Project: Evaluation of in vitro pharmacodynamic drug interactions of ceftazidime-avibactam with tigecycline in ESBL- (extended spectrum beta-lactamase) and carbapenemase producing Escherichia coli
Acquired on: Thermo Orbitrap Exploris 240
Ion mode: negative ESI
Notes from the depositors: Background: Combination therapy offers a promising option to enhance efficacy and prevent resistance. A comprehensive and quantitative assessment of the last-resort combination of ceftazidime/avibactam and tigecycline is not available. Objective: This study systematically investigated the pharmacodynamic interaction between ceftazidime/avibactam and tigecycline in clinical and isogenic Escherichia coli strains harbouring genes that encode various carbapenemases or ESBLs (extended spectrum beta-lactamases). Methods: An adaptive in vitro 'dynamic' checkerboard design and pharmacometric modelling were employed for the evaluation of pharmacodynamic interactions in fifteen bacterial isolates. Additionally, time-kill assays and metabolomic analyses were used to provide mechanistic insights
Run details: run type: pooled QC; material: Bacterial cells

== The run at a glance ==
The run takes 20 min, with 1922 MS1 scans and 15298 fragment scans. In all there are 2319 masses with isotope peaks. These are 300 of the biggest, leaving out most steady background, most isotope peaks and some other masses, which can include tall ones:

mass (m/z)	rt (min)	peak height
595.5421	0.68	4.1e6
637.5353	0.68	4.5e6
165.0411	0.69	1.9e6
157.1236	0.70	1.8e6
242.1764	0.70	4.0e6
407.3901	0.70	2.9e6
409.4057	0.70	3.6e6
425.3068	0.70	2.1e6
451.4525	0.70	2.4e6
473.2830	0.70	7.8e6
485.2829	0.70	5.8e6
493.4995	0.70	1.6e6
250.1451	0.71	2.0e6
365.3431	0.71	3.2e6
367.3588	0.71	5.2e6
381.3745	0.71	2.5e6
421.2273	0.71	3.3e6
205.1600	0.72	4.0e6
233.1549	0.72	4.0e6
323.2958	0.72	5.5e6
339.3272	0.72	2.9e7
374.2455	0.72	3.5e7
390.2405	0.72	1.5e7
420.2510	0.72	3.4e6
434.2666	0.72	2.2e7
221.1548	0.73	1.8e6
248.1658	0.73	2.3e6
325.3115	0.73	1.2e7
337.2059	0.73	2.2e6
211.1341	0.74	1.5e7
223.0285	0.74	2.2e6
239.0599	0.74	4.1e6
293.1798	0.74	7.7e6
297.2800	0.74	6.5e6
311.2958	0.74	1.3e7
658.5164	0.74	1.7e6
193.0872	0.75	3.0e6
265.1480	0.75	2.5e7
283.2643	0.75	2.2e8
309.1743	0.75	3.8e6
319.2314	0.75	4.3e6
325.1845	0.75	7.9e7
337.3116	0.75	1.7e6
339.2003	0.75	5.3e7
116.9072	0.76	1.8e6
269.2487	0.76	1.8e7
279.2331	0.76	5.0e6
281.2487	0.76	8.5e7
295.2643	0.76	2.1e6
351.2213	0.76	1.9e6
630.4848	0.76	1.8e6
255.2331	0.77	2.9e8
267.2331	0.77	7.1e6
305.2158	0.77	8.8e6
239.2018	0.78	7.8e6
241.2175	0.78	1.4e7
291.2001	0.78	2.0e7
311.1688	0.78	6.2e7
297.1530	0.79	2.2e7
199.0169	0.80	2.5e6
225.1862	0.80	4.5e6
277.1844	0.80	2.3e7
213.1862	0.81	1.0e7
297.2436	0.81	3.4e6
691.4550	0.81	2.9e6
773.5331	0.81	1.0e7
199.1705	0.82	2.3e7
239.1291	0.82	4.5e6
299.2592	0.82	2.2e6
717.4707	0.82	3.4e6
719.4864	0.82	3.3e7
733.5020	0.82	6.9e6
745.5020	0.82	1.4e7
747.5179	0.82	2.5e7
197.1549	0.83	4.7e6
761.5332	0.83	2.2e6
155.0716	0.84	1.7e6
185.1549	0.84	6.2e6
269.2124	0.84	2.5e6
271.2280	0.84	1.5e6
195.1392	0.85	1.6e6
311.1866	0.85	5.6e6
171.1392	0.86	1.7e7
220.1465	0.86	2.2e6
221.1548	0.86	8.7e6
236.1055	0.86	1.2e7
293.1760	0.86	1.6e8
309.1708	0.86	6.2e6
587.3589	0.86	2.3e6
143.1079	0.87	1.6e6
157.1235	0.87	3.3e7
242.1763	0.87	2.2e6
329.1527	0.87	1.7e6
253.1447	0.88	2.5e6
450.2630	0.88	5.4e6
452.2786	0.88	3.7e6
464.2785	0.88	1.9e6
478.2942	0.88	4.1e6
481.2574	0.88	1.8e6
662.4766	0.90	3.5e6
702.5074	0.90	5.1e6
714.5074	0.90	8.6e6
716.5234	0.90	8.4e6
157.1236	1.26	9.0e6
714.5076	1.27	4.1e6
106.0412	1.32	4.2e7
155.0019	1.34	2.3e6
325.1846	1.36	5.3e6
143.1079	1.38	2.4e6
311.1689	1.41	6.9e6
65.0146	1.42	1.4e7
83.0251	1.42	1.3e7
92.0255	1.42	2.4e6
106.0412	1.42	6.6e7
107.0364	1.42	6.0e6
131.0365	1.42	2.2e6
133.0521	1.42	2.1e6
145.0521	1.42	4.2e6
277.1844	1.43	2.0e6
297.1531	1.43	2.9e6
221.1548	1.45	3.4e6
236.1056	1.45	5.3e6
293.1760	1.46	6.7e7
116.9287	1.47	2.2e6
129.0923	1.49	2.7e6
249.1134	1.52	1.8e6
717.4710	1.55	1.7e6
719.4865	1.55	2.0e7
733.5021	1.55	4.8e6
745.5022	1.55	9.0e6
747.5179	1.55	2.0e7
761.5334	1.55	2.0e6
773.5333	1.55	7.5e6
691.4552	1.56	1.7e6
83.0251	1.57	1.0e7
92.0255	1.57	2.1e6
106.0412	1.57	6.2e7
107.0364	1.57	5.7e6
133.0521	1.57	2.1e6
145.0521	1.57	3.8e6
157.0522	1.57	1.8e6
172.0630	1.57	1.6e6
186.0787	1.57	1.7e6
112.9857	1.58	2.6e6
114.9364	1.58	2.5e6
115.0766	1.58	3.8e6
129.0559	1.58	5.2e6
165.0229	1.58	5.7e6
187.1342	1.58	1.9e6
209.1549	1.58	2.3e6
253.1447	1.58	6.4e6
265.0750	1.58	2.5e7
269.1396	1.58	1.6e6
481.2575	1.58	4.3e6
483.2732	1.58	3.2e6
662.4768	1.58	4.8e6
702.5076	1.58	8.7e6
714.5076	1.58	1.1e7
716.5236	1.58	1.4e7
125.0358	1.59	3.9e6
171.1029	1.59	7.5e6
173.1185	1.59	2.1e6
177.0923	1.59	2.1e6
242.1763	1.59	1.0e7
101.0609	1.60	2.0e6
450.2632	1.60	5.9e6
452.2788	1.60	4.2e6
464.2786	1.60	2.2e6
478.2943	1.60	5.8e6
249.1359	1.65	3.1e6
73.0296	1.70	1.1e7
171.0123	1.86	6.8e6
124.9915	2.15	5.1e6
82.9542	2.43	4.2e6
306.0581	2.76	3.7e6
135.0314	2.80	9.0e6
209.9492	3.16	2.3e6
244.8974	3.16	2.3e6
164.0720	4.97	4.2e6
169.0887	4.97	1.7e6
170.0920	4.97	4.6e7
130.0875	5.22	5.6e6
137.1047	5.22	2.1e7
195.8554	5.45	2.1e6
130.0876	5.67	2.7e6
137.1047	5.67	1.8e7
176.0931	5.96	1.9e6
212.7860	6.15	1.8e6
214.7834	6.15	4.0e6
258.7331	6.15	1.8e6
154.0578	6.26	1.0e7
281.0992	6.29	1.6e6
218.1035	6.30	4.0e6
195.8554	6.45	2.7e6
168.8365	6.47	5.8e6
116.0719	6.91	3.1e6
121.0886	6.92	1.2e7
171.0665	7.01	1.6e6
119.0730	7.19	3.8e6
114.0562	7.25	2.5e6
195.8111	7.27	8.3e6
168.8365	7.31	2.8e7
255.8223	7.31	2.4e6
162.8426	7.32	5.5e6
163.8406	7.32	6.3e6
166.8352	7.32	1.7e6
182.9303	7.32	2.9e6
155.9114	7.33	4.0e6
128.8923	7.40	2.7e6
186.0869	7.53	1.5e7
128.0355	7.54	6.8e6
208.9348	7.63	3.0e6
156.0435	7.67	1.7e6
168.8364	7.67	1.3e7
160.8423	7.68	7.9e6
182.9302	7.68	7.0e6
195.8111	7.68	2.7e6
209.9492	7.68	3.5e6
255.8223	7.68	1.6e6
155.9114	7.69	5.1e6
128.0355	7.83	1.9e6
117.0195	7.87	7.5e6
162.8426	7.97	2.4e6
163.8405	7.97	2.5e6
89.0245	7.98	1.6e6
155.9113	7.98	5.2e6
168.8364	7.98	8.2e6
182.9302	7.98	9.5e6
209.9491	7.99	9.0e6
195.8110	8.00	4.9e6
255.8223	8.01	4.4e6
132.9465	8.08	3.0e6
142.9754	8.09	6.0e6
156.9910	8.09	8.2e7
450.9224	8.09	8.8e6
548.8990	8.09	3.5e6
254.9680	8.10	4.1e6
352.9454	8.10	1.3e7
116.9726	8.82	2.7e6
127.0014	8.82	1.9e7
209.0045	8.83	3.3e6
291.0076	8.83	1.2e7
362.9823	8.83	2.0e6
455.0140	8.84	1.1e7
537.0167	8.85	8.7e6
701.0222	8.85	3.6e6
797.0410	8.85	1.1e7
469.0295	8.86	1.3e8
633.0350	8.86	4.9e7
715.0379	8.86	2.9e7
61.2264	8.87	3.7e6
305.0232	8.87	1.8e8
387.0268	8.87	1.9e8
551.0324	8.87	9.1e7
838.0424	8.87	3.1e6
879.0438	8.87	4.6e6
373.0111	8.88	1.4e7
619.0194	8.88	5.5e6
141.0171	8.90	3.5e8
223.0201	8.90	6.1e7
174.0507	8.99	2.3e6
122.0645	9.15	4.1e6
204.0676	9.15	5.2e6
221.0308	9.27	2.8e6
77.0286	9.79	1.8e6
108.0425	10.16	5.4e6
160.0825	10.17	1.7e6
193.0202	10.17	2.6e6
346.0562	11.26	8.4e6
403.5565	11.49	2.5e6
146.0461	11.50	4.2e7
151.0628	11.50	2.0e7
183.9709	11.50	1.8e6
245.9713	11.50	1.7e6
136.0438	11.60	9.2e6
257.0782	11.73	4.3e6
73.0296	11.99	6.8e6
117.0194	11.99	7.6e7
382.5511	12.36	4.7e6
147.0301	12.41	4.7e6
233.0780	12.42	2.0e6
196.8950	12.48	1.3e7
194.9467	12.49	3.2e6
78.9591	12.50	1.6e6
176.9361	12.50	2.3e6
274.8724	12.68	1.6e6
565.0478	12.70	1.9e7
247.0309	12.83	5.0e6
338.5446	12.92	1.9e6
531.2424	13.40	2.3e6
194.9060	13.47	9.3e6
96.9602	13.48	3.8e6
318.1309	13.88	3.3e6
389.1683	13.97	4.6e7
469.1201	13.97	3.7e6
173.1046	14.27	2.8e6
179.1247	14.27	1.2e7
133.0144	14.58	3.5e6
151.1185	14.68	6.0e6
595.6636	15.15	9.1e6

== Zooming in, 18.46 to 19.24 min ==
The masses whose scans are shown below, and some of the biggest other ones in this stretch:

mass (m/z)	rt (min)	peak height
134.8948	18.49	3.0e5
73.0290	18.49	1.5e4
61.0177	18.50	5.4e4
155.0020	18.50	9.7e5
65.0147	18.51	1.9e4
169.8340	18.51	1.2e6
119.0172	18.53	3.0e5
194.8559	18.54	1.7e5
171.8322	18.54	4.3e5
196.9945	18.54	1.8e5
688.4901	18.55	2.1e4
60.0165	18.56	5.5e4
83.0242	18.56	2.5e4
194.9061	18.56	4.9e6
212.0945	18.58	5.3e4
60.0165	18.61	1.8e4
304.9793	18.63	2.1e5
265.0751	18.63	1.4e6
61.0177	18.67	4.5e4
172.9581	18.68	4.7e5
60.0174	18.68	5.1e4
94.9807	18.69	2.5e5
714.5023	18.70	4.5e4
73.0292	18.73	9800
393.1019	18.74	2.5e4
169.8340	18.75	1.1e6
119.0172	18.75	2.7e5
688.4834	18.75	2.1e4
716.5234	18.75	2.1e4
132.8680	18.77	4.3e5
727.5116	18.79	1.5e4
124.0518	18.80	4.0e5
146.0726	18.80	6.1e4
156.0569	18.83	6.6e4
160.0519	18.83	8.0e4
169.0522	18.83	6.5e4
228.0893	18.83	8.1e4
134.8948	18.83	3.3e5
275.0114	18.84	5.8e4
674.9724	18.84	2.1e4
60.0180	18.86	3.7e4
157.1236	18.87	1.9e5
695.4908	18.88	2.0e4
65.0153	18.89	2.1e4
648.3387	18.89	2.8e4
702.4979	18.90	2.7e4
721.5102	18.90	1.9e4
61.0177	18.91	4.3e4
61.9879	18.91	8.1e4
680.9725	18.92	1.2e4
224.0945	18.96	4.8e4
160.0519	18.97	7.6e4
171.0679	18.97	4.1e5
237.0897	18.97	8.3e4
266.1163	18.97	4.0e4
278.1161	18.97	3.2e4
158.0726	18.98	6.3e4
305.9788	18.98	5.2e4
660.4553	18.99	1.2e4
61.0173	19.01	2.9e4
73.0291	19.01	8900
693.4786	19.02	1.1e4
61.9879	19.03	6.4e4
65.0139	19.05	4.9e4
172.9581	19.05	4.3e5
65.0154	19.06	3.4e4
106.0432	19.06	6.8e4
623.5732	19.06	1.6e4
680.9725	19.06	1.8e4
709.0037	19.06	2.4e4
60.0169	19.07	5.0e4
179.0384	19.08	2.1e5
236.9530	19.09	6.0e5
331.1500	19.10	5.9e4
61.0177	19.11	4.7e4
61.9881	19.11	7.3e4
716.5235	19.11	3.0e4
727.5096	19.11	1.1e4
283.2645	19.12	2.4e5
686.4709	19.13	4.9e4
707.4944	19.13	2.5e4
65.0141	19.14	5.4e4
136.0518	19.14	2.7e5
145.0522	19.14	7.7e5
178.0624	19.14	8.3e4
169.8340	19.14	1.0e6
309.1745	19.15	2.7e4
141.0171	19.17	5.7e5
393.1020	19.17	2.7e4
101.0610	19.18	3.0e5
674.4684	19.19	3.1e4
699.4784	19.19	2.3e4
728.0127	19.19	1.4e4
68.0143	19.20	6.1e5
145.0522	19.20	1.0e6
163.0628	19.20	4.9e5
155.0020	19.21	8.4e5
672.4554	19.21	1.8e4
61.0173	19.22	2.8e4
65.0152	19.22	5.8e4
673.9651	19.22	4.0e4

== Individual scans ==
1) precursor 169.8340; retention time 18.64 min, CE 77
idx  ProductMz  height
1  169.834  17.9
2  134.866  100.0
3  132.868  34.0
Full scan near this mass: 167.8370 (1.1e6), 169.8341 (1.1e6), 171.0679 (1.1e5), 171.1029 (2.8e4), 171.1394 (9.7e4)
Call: Reads as inorganic or metal-containing ion. Confidence 0.65.

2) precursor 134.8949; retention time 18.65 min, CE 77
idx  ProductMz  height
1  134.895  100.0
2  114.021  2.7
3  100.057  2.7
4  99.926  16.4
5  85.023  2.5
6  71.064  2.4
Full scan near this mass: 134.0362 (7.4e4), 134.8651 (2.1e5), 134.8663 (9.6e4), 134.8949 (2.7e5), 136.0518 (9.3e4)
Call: Reads as inorganic or metal-containing ion. A better scan would help confirm this. Confidence 0.78. The spectrum may be mixed.

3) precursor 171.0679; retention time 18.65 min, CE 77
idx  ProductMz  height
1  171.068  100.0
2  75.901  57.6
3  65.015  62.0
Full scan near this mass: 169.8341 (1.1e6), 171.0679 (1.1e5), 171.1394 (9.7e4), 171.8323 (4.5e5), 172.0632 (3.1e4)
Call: C9H7N4-; most likely C9H8N4 as [M-H]-. No structure assigned. A better scan would help confirm this. Confidence 0.84. The spectrum may be mixed.
Assigned peaks:
171.068 C9H7N4- precursor
65.015 C3HN2-

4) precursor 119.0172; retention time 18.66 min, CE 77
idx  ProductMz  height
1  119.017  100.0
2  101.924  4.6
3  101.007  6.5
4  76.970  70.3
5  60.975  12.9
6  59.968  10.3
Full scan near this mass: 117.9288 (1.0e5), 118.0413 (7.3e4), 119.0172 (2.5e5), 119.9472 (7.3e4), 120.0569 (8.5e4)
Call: Tentative composition C4H7O2S-. Confidence 0.51.
Assigned peaks:
119.017 C4H7O2S- precursor
101.007 C4H5OS- (H2O lost)
76.970 CHO2S- (C3H6 lost)
60.975 CHOS- (C3H6O lost)

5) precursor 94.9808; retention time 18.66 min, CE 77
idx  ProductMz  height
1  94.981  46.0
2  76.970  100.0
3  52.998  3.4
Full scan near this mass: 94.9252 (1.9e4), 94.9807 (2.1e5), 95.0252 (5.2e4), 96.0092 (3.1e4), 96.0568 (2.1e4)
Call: CH3O3S-; most likely CH4O3S as [M-H]-. No structure assigned. A better scan would help confirm this. Confidence 0.71.
Assigned peaks:
94.981 CH3O3S- precursor
76.970 CHO2S- (H2O lost)
Chance of each structure for CH4O3S [M-H]-:
Methanesulfonic acid, CS(=O)(=O)O (0.29)
C=S(=O)(O)O (0.05)
hydroxymethanesulfinic acid, O=S(O)CO (0.03)
not listed (0.63)

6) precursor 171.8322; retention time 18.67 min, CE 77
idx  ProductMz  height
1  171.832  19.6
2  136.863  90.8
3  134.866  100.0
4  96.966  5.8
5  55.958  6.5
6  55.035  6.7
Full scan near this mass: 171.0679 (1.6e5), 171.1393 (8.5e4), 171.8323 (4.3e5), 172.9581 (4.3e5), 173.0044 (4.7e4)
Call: Reads as inorganic or metal-containing ion. A better scan would help confirm this. Confidence 0.78.

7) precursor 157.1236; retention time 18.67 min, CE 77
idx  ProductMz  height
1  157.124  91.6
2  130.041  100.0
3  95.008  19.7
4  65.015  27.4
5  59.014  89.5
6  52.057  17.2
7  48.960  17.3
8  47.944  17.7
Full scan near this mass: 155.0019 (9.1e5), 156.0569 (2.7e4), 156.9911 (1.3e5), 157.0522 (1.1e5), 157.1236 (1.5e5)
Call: C9H17O2-; most likely C9H18O2 as [M-H]-. No structure assigned. The spectrum may be mixed.

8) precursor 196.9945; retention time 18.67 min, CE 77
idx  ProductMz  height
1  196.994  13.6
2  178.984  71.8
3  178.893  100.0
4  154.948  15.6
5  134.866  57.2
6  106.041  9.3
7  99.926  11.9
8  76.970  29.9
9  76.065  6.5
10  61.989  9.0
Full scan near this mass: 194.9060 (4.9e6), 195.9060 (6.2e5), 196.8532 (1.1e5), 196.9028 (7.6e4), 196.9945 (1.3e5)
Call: Reads as inorganic or metal-containing ion. Confidence 0.80. The spectrum may be mixed.

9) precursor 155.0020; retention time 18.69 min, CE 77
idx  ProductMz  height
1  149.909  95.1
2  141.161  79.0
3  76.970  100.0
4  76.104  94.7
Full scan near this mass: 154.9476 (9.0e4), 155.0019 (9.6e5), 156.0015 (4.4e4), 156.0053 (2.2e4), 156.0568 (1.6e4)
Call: Tentative composition C3H7O5S-.

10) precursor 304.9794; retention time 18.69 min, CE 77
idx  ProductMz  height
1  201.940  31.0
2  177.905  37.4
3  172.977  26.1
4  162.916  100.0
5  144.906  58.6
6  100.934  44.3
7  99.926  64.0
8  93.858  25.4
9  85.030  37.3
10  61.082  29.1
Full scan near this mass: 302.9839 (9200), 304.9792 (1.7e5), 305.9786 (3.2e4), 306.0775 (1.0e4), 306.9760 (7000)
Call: Reads as inorganic or metal-containing ion. Confidence 0.80.

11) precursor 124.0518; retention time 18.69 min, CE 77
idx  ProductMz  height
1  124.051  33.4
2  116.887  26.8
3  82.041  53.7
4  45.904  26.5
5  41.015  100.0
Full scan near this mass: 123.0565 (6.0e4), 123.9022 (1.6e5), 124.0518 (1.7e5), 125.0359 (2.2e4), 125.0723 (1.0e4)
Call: C5H6N3O-; most likely C5H7N3O as [M-H]-. No structure assigned. Confidence 0.78. The spectrum may be mixed.
Assigned peaks:
124.051 C5H6N3O- precursor
82.041 C3H4N3- (C2H2O lost)

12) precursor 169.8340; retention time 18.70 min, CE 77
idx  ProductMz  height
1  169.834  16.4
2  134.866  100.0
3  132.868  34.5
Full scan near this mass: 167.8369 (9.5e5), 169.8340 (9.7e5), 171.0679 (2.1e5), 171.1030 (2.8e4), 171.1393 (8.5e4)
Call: Reads as inorganic or metal-containing ion. A better scan would help confirm this. Confidence 0.78.

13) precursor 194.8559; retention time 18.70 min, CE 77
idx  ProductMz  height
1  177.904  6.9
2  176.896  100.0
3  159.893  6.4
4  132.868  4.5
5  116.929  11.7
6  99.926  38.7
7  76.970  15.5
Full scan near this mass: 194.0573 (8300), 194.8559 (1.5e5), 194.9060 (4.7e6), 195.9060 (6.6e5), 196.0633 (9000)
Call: Reads as inorganic or metal-containing ion. Confidence 0.80. The spectrum may be mixed.

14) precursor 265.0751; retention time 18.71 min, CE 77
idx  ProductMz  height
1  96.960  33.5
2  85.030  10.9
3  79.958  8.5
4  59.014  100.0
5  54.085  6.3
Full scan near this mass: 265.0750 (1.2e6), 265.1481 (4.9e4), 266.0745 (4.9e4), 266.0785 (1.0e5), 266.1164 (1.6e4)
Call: Ion formula C10H17O6S-; adduct and structure open. A better scan would help confirm this. Confidence 0.95.
Assigned peaks:
96.960 HO4S-
85.030 C4H5O2-
59.014 C2H3O2-

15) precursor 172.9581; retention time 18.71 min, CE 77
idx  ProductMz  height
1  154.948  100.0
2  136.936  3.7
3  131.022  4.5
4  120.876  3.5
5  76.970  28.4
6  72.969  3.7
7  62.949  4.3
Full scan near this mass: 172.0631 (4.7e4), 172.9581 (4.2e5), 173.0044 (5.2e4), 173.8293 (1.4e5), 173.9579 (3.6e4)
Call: Tentative composition C2H5O5S2-. A better scan would help confirm this. Confidence 0.87.
Assigned peaks:
154.948 C2H3O4S2- (H2O lost)
76.970 CHO2S- (CH4O3S lost)

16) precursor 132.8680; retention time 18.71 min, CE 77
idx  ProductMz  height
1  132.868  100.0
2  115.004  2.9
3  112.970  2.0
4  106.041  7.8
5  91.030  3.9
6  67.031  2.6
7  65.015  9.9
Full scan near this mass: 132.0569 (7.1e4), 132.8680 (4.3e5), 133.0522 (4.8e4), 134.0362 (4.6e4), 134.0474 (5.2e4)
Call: No confident formula. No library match.

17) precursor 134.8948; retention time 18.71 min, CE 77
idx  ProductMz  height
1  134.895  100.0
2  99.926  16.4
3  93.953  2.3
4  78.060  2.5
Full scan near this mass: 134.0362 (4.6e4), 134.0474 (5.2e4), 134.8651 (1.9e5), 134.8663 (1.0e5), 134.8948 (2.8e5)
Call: Reads as inorganic or metal-containing ion. A better scan would help confirm this. Confidence 0.78. The spectrum may be mixed.

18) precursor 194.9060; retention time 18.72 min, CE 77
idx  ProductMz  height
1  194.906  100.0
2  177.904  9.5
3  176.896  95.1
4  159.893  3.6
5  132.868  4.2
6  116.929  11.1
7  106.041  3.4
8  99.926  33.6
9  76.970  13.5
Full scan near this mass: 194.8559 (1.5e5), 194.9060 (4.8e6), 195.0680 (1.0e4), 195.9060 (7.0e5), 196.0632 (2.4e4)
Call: Reads as inorganic or metal-containing ion. Confidence 0.80.

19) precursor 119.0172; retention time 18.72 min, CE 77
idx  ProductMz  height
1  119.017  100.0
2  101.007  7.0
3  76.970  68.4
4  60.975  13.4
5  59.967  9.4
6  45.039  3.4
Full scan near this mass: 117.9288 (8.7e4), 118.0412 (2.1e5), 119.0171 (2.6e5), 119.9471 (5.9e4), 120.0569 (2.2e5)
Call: Losses from the precursor: H2O to 101.007, C3H6 to 76.970. No confident formula. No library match.

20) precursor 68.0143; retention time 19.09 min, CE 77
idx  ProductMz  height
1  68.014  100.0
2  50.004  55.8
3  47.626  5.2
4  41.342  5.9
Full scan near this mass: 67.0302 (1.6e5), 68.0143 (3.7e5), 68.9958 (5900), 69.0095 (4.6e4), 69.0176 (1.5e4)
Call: C3H2NO-; most likely C3H3NO as [M-H]-. No structure assigned. A better scan would help confirm this. Confidence 0.85.
Assigned peaks:
68.014 C3H2NO- precursor
50.004 C3N- (H2O lost)

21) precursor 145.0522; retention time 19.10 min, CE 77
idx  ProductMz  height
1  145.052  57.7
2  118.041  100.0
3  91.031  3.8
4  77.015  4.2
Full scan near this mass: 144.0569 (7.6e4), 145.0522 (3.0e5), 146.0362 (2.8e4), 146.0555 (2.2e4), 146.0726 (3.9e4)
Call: C7H5N4-; most likely C7H6N4 as [M-H]-. No structure assigned. A better scan would help confirm this. Confidence 0.92.
Assigned peaks:
145.052 C7H5N4- precursor
118.041 C6H4N3- (HCN lost)
77.015 C4HN2- (C3H4N2 lost)

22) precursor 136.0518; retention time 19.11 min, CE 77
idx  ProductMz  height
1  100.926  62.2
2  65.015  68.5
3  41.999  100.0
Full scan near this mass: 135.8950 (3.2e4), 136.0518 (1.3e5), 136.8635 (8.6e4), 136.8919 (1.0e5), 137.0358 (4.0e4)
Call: C6H6N3O-; most likely C6H7N3O as [M-H]-. No structure assigned. Confidence 0.76.
Assigned peaks:
65.015 C3HN2- (C3H5NO lost)
41.999 CNO- (C5H6N2 lost)
Chance of each structure for C6H7N3O [M-H]-:
N-(2,2-dicyanoethyl)acetamide, CC(=O)NCC(C#N)C#N (0.06)
ethyl 2,2-dicyanoethanimidate, CCOC(=N)C(C#N)C#N (0.04)
1,4-dimethyl-5-oxopyrazole-4-carbonitrile, CN1N=CC(C)(C#N)C1=O (0.03)
not listed (0.87)

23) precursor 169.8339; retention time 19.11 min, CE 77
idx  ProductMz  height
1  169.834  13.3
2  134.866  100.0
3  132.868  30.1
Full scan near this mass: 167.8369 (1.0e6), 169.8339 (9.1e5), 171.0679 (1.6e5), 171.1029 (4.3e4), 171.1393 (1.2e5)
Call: Reads as inorganic or metal-containing ion. A better scan would help confirm this. Confidence 0.78.

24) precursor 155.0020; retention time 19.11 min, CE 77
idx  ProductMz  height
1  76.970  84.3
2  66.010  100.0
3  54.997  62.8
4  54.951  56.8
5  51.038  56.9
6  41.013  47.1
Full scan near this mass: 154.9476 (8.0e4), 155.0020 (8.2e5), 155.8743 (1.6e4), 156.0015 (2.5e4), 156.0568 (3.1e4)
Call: Tentative composition C3H7O5S-. A better scan would help confirm this.

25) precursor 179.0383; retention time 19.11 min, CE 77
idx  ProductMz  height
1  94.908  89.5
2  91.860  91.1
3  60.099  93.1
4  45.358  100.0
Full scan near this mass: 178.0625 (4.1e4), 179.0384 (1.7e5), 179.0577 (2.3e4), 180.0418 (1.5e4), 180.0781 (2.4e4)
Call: Tentative composition C6H11O4S-. A better scan would help confirm this. Much of the strong signal is not assigned to this ion.

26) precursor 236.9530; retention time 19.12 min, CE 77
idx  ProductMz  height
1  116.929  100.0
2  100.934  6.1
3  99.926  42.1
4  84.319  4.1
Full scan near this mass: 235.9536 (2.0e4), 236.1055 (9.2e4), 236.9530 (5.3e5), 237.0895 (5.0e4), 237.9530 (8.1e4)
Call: Reads as inorganic or metal-containing ion. A better scan would help confirm this. Confidence 0.78.

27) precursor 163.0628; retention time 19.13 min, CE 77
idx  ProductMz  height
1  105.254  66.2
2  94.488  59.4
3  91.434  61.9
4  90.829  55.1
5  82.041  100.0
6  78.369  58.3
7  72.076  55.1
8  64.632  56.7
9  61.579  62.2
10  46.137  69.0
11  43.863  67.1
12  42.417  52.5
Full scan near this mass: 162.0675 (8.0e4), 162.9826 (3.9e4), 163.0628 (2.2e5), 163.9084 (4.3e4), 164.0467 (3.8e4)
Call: Ion formula C7H7N4O-; adduct and structure open. A better scan would help confirm this. Much of the strong signal is not assigned to this ion.

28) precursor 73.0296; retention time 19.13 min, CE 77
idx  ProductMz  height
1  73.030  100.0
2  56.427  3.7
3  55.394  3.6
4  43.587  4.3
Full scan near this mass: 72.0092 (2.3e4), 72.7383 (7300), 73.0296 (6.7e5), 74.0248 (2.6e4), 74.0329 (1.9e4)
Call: Tentative composition C3H5O2-. A better scan would help confirm this.

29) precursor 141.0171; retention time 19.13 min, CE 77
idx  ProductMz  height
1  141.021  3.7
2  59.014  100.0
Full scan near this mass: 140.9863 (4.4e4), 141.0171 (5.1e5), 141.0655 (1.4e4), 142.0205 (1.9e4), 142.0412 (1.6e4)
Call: Tentative composition C4H6NaO4-. This ion alone may not settle the call. Confidence 0.69.
Assigned peaks:
59.014 C2H3O2- (C2H3NaO2 lost)

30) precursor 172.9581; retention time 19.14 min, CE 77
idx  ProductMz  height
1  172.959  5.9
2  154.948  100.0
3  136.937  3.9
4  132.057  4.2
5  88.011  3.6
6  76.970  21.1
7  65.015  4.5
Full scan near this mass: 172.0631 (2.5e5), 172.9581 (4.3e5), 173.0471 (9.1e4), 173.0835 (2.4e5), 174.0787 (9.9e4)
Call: Tentative composition C2H5O5S2-. A better scan would help confirm this. Confidence 0.84.
Assigned peaks:
172.959 C2H5O5S2- precursor
154.948 C2H3O4S2- (H2O lost)
76.970 CHO2S- (CH4O3S lost)

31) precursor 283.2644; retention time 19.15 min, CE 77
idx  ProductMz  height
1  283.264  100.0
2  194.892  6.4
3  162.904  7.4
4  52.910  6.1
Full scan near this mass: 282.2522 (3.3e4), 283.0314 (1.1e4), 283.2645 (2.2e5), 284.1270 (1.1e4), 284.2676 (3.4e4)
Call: Ion formula C18H35O2-; adduct and structure open.

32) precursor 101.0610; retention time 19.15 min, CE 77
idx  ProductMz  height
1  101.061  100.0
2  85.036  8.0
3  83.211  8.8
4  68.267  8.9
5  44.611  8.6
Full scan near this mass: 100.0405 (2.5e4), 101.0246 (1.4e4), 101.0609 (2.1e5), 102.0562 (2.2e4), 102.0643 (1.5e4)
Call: Ion formula C5H9O2-; adduct and structure open. A better scan would help confirm this.

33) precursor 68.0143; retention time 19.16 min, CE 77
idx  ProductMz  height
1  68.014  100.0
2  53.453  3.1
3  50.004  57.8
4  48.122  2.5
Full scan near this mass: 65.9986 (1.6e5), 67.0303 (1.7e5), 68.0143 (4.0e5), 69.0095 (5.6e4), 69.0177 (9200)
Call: C3H2NO-; most likely C3H3NO as [M-H]-. No structure assigned. A better scan would help confirm this. Confidence 0.86.
Assigned peaks:
68.014 C3H2NO- precursor
50.004 C3N- (H2O lost)

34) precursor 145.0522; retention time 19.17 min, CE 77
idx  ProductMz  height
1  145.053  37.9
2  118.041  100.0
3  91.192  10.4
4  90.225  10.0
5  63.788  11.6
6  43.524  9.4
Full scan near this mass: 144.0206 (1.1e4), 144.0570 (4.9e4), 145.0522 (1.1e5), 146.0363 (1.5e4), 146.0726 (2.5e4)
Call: C7H5N4-; most likely C7H6N4 as [M-H]-. No structure assigned. A better scan would help confirm this. Confidence 0.85.
Assigned peaks:
145.053 C7H5N4- precursor
118.041 C6H4N3- (HCN lost)

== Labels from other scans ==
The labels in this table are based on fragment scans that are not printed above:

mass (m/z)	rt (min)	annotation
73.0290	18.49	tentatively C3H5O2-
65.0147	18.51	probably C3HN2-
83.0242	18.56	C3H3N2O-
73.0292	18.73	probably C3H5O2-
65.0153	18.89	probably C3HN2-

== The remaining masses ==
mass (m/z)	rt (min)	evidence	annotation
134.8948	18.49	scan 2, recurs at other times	probably an inorganic or metal-containing ion (perhaps background, or a peak's tail)
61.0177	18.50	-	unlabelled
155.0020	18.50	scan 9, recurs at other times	tentatively C3H7O5S- (perhaps background, or a peak's tail)
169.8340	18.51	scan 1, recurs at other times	probably an inorganic or metal-containing ion (perhaps background, or a peak's tail)
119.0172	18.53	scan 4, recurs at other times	tentatively C4H7O2S- (perhaps background, or a peak's tail)
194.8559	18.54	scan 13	probably an inorganic or metal-containing ion
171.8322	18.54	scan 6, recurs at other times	probably an inorganic or metal-containing ion (perhaps background, or a peak's tail)
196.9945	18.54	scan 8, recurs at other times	probably an inorganic or metal-containing ion (perhaps background, or a peak's tail)
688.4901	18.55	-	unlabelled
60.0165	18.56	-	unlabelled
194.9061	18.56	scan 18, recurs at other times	probably an inorganic or metal-containing ion (perhaps background, or a peak's tail)
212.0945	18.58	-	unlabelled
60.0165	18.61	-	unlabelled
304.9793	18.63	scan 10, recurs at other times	probably an inorganic or metal-containing ion (perhaps background, or a peak's tail)
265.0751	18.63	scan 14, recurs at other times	probably C10H17O6S- (perhaps background, or a peak's tail)
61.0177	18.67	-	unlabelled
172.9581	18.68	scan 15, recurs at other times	tentatively C2H5O5S2- (perhaps background, or a peak's tail)
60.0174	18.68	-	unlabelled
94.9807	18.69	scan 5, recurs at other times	probably CH4O3S [M-H]- (perhaps background, or a peak's tail)
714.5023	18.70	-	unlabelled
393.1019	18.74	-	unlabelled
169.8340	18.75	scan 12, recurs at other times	probably an inorganic or metal-containing ion (perhaps background, or a peak's tail)
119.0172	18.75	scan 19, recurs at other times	unlabelled (perhaps background, or a peak's tail)
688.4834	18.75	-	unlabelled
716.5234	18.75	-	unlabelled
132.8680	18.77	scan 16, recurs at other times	unlabelled (perhaps background, or a peak's tail)
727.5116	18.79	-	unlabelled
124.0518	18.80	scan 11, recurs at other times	probably C5H7N3O [M-H]- (the spectrum may be mixed) (perhaps background, or a peak's tail)
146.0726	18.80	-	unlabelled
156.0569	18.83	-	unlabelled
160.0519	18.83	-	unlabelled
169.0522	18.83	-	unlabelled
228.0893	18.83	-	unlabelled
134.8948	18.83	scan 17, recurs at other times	probably an inorganic or metal-containing ion (perhaps background, or a peak's tail)
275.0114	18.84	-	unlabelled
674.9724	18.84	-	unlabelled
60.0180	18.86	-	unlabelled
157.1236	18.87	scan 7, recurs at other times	probably C9H18O2 [M-H]- (the spectrum may be mixed) (perhaps background, or a peak's tail)
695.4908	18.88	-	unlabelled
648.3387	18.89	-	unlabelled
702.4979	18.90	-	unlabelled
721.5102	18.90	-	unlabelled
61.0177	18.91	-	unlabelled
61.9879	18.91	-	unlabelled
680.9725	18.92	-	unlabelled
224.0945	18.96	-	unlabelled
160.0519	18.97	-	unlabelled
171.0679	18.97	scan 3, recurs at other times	probably C9H8N4 [M-H]- (the spectrum may be mixed) (perhaps background, or a peak's tail)
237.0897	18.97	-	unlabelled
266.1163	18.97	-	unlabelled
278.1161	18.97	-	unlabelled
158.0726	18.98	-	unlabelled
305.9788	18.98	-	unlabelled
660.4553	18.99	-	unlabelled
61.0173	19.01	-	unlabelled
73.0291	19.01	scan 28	tentatively C3H5O2-
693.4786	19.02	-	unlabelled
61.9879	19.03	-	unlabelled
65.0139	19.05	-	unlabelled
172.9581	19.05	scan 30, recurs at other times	tentatively C2H5O5S2- (perhaps background, or a peak's tail)
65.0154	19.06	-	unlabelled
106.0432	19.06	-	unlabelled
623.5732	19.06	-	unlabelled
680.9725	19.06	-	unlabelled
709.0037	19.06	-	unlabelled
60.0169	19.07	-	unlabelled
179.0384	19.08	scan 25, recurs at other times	tentatively C6H11O4S- (the spectrum may be mixed) (perhaps background, or a peak's tail)
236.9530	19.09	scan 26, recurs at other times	probably an inorganic or metal-containing ion (perhaps background, or a peak's tail)
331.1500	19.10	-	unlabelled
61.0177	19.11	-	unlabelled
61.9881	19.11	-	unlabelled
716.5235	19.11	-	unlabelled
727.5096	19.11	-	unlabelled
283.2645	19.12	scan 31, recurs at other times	probably C18H35O2- (perhaps background, or a peak's tail)
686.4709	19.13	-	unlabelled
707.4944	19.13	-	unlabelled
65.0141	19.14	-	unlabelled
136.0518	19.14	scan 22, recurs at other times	probably C6H7N3O [M-H]- (perhaps background, or a peak's tail)
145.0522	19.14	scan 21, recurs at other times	probably C7H6N4 [M-H]- (perhaps background, or a peak's tail)
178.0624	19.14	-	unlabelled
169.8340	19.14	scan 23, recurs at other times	probably an inorganic or metal-containing ion (perhaps background, or a peak's tail)
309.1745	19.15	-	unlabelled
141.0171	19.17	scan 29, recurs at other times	tentatively C4H6NaO4- (perhaps background, or a peak's tail)
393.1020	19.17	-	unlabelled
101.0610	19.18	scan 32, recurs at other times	probably C5H9O2- (perhaps background, or a peak's tail)
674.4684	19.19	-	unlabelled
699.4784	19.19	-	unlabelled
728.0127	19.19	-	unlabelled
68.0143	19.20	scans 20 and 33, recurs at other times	probably C3H3NO [M-H]- (perhaps background, or a peak's tail)
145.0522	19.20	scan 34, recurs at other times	probably C7H6N4 [M-H]- (perhaps background, or a peak's tail)
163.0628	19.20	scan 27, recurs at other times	probably C7H7N4O- (the spectrum may be mixed) (perhaps background, or a peak's tail)
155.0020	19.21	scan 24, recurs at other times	tentatively C3H7O5S- (perhaps background, or a peak's tail)
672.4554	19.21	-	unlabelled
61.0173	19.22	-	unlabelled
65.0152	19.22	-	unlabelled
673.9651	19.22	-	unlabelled